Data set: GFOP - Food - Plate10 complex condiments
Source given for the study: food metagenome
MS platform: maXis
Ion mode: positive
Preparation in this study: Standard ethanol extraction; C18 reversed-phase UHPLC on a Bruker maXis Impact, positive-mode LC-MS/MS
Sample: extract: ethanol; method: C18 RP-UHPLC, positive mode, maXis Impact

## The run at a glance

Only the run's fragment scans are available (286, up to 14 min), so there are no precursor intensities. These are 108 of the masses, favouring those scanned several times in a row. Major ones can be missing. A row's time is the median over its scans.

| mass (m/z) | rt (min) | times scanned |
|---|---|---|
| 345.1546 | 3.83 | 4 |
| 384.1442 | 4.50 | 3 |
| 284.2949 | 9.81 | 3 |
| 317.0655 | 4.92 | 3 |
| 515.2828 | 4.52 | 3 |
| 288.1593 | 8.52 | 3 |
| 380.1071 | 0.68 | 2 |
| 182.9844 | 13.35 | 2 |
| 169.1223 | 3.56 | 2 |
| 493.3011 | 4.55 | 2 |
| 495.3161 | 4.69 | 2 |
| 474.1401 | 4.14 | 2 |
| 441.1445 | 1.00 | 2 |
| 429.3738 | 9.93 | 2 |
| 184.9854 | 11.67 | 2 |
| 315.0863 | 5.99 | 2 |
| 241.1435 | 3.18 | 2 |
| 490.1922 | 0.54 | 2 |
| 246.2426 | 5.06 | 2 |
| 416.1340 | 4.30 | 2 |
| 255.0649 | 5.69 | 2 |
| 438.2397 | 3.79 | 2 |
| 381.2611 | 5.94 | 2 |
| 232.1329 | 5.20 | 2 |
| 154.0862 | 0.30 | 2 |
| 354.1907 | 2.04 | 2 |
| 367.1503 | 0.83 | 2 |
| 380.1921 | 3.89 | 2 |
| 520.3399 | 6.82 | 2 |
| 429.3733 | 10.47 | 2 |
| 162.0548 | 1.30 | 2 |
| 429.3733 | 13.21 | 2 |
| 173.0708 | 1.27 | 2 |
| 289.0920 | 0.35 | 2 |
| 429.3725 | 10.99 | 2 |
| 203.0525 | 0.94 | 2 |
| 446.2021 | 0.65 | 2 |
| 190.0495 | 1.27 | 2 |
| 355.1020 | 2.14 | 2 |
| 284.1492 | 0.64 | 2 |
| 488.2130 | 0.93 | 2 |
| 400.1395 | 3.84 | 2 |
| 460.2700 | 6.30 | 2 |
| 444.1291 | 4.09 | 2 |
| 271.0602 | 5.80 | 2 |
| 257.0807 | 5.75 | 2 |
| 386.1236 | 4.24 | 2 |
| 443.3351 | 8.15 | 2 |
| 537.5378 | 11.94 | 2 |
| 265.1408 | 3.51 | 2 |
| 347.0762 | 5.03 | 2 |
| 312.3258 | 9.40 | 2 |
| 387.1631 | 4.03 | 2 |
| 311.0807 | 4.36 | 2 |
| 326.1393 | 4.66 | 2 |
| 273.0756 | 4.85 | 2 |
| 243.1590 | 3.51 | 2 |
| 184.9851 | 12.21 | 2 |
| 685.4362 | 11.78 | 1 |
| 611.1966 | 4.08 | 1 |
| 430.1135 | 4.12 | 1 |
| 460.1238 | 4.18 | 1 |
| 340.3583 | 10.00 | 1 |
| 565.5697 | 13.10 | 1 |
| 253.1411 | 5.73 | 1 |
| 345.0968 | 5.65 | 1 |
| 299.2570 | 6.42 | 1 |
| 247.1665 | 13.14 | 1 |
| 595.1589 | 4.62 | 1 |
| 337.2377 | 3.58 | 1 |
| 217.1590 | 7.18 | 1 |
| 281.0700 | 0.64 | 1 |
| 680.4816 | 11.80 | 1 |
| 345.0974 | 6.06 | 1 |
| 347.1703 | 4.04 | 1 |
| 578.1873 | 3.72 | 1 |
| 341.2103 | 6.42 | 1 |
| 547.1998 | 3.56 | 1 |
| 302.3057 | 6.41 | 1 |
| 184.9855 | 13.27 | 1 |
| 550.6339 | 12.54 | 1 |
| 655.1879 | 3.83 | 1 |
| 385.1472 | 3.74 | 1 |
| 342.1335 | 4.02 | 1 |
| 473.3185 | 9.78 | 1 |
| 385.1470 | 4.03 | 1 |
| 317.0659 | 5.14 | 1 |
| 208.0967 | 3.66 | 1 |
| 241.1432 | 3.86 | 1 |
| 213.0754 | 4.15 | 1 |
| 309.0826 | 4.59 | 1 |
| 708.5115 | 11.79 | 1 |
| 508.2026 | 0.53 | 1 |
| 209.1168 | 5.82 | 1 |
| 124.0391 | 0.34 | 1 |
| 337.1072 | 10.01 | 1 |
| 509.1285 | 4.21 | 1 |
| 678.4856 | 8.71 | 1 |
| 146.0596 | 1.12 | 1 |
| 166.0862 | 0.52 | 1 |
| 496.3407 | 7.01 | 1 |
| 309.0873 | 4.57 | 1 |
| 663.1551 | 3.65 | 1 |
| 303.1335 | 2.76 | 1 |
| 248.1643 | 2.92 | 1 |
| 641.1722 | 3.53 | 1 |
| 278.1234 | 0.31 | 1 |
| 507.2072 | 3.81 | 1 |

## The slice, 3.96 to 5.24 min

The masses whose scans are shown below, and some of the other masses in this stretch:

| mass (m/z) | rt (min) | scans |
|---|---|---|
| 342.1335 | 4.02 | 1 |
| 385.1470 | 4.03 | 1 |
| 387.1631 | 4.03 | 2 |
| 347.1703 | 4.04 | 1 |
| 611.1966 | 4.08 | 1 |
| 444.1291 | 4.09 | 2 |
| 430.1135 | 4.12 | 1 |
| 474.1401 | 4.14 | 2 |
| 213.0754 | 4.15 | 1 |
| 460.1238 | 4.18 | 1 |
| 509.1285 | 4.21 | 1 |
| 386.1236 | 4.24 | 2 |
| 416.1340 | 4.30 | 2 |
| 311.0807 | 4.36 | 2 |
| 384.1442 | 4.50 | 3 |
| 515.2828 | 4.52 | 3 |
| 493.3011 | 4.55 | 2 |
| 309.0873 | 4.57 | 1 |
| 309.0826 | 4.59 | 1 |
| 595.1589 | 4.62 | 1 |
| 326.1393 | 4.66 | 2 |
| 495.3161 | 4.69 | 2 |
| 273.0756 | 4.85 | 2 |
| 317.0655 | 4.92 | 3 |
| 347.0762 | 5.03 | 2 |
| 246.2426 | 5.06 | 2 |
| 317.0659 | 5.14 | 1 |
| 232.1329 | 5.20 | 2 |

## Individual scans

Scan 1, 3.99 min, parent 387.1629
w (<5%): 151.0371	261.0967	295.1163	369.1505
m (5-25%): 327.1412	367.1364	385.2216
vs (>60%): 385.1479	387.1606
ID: C16H28NaO9+; most likely C16H28O9 as [M+Na]+. No structure assigned.

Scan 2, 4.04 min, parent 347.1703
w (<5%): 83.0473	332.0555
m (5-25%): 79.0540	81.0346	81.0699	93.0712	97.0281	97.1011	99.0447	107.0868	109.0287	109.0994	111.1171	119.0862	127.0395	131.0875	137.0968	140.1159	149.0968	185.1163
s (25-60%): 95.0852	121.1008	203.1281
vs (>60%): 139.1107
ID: The ion is C16H27O8+. Estimated probability 0.99.

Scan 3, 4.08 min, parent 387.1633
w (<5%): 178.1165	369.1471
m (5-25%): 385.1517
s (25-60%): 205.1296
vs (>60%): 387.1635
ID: Ion formula probably C16H28NaO9+. This scan alone may not settle the call.

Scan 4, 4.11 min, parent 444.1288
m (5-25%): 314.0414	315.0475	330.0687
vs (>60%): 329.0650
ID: Ranked ion formulas (unconfirmed): C23H26NO4S2+, score 0.09.

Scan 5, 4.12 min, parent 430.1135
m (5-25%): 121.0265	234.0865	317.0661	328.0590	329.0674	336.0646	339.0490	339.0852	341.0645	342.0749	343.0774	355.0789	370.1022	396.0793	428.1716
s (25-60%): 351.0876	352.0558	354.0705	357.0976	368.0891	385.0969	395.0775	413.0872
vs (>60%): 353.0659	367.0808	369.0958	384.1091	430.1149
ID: C21H20NO9+; most likely C21H19NO9 as [M+H]+. No structure assigned. Estimated probability 0.99. Class: Flavonoids.
Possible structures for C21H19NO9 [M+H]+ (probability):
  COc1c(O)c(C2CCC(C(=O)O)N2)c2oc(-c3ccc(O)cc3)c(O)c(=O)c2c1O (in silico): 7%
  COc1c(-c2ccc(O)c(O)c2)oc2cc(O)c(C3CCC(C(=O)O)N3)c(O)c2c1=O (in silico): 3%
  none of these: 90%

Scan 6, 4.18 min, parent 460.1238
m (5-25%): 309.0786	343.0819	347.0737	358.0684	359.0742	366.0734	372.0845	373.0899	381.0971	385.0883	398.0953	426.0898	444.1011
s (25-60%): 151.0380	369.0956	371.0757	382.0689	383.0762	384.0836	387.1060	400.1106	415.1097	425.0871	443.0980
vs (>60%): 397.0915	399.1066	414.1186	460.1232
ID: C22H22NO10+; most likely C22H21NO10 as [M+H]+. No structure assigned. Estimated probability 0.92.

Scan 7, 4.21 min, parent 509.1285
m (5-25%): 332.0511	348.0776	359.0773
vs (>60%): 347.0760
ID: C23H25O13+; most likely C23H24O13 as [M+H]+. No structure assigned. Estimated probability 0.97. Class: Flavonoids.

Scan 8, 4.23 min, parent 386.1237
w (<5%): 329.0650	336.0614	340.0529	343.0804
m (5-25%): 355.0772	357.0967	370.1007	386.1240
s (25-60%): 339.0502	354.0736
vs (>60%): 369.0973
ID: The ion is C20H20NO7+. Estimated probability 0.97.

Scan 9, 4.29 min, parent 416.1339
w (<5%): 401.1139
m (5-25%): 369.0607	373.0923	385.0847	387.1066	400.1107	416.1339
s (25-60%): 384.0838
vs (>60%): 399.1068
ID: The ion is C21H22NO8+. Estimated probability 0.94.

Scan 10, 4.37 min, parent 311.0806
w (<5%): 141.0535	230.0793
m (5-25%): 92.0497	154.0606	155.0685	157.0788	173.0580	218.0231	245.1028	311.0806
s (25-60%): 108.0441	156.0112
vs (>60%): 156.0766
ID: Likely Sulfadimethoxine, COc1cc(NS(=O)(=O)c2ccc(N)cc2)nc(OC)n1 (C12H14N4O4S, [M+H]+). Estimated probability 0.79. Class: Benzene and substituted derivatives.
Possible structures for C12H14N4O4S [M+H]+ (probability):
  Sulfadimethoxine, COc1cc(NS(=O)(=O)c2ccc(N)cc2)nc(OC)n1: 79%
  sulphamoprine, COc1cc(OC)nc(NS(=O)(=O)c2ccc(N)cc2)n1: 9%
  Sulfadoxine, COc1ncnc(NS(=O)(=O)c2ccc(N)cc2)c1OC: 5%
  none of these: 7%

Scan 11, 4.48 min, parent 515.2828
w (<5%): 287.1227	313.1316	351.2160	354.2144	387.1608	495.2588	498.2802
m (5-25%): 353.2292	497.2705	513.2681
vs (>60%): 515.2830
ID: Neutral losses: H2O to 497.2705, C6H10O5 to 353.2292. Ranked ion formulas (unconfirmed): C25H40N4NaO6+, score 0.14.

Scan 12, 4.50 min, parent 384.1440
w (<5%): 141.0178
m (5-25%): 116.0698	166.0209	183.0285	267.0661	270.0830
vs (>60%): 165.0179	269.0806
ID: The ion is C21H22NO6+. Estimated probability 0.91. Class: Flavonoids.

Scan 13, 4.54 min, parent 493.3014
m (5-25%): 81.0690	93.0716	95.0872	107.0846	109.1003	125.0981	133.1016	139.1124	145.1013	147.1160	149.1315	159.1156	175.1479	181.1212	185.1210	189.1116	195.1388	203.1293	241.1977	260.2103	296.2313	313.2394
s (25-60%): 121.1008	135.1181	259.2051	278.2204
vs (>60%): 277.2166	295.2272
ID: Fragments with one fitting formula: 149.1315 C11H17+, 121.1008 C9H13+, 109.1003 C8H13+, 107.0846 C8H11+, 81.0690 C6H9+.

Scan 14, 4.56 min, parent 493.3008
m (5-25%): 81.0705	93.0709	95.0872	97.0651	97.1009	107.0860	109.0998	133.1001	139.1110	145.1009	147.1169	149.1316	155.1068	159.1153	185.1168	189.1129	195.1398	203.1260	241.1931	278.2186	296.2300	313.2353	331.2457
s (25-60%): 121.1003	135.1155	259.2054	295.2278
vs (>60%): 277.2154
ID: Neutral losses: C6H12O6 to 313.2353. Fragments with one fitting formula: 149.1316 C11H17+, 133.1001 C10H13+, 121.1003 C9H13+, 107.0860 C8H11+, 81.0705 C6H9+.

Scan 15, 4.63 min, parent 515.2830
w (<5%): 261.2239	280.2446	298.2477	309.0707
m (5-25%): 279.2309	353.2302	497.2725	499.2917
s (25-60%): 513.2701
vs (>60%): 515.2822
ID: Neutral losses: H2O to 497.2725, C6H10O5 to 353.2302.

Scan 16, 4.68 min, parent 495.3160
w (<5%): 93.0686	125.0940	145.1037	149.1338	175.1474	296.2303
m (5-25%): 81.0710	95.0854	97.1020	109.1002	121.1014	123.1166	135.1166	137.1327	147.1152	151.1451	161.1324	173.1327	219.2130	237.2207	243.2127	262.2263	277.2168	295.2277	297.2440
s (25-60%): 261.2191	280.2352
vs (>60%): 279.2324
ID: Fragments with one fitting formula: 135.1166 C10H15+, 123.1166 C9H15+, 121.1014 C9H13+, 109.1002 C8H13+, 95.0854 C7H11+.

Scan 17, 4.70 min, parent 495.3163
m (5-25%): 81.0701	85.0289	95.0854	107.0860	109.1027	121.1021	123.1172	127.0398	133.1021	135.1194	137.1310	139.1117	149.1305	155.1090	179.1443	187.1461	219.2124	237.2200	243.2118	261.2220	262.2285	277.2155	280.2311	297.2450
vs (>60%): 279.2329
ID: Fragments with one fitting formula: 139.1117 C9H15O+, 123.1172 C9H15+, 107.0860 C8H11+, 95.0854 C7H11+, 81.0701 C6H9+.

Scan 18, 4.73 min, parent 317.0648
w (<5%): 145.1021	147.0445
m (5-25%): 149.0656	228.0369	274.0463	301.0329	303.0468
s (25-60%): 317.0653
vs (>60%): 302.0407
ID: The ion is C16H13O7+. Estimated probability 0.91. Class: Flavonoids. This scan alone may not settle the call.

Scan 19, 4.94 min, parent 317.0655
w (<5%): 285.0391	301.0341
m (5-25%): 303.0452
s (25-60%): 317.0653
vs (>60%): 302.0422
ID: The ion is C16H13O7+. Estimated probability 1.00. Class: Flavonoids.

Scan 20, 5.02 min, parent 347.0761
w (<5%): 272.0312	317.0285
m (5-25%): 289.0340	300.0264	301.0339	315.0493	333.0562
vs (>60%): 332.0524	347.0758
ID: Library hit: Limocitrin; C17H14O8; [M+H]+; c1(O)c(-c2ccc(O)c(OC)c2)oc2c(OC)c(O)cc(O)c2c1=O. (Flavonoids)

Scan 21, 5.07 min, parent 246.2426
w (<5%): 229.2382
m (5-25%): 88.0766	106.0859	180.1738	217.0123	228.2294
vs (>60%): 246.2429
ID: The ion is C14H32NO2+. This scan alone may not settle the call.

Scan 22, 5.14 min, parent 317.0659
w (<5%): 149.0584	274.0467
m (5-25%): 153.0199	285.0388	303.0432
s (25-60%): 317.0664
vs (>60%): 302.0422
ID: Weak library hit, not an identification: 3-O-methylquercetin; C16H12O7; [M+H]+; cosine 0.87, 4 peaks.

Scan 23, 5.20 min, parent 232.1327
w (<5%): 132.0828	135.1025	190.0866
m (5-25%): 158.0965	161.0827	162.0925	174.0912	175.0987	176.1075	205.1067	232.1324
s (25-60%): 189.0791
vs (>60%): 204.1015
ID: Neutral losses: C2H4 to 204.1015. C14H18NO2+; most likely C14H17NO2 as [M+H]+. No structure assigned. Estimated probability 0.71.
Possible structures for C14H17NO2 [M+H]+ (probability):
  6-ethoxy-2,2,4-trimethylquinolin-8-one, CCOC1=CC(=O)C2=NC(C)(C)C=C(C)C2=C1: 17%
  none of these: 83%

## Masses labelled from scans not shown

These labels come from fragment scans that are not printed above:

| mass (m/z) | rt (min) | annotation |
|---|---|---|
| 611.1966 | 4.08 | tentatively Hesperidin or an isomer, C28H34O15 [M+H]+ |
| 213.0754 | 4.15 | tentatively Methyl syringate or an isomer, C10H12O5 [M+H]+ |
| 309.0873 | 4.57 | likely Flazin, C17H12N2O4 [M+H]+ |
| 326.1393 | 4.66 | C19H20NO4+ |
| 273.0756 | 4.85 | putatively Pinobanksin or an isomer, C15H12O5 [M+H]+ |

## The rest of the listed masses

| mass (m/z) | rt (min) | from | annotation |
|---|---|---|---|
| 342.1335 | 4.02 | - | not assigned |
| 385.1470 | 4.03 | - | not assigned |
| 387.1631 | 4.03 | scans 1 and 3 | probably C16H28O9 [M+Na]+ |
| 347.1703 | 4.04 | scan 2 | C16H27O8+ |
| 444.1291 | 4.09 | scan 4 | not assigned |
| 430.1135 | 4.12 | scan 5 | probably C21H19NO9 [M+H]+ |
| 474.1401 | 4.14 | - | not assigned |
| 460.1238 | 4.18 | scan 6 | probably C22H21NO10 [M+H]+ |
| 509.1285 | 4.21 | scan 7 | probably C23H24O13 [M+H]+ |
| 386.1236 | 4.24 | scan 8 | C20H20NO7+ |
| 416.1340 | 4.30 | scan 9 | C21H22NO8+ |
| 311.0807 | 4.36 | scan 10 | likely Sulfadimethoxine, C12H14N4O4S [M+H]+, often an added standard |
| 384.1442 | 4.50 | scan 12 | C21H22NO6+ |
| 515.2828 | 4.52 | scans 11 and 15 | not assigned |
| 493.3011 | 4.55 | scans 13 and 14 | not assigned |
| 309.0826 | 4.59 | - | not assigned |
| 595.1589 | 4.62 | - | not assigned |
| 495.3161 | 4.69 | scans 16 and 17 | not assigned |
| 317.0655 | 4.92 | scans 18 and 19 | probably C16H13O7+ |
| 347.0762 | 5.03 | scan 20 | putatively Limocitrin, C17H14O8 [M+H]+ |
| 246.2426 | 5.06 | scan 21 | probably C14H32NO2+ |
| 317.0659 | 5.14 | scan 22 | not assigned |
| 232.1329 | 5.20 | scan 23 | probably C14H17NO2 [M+H]+ |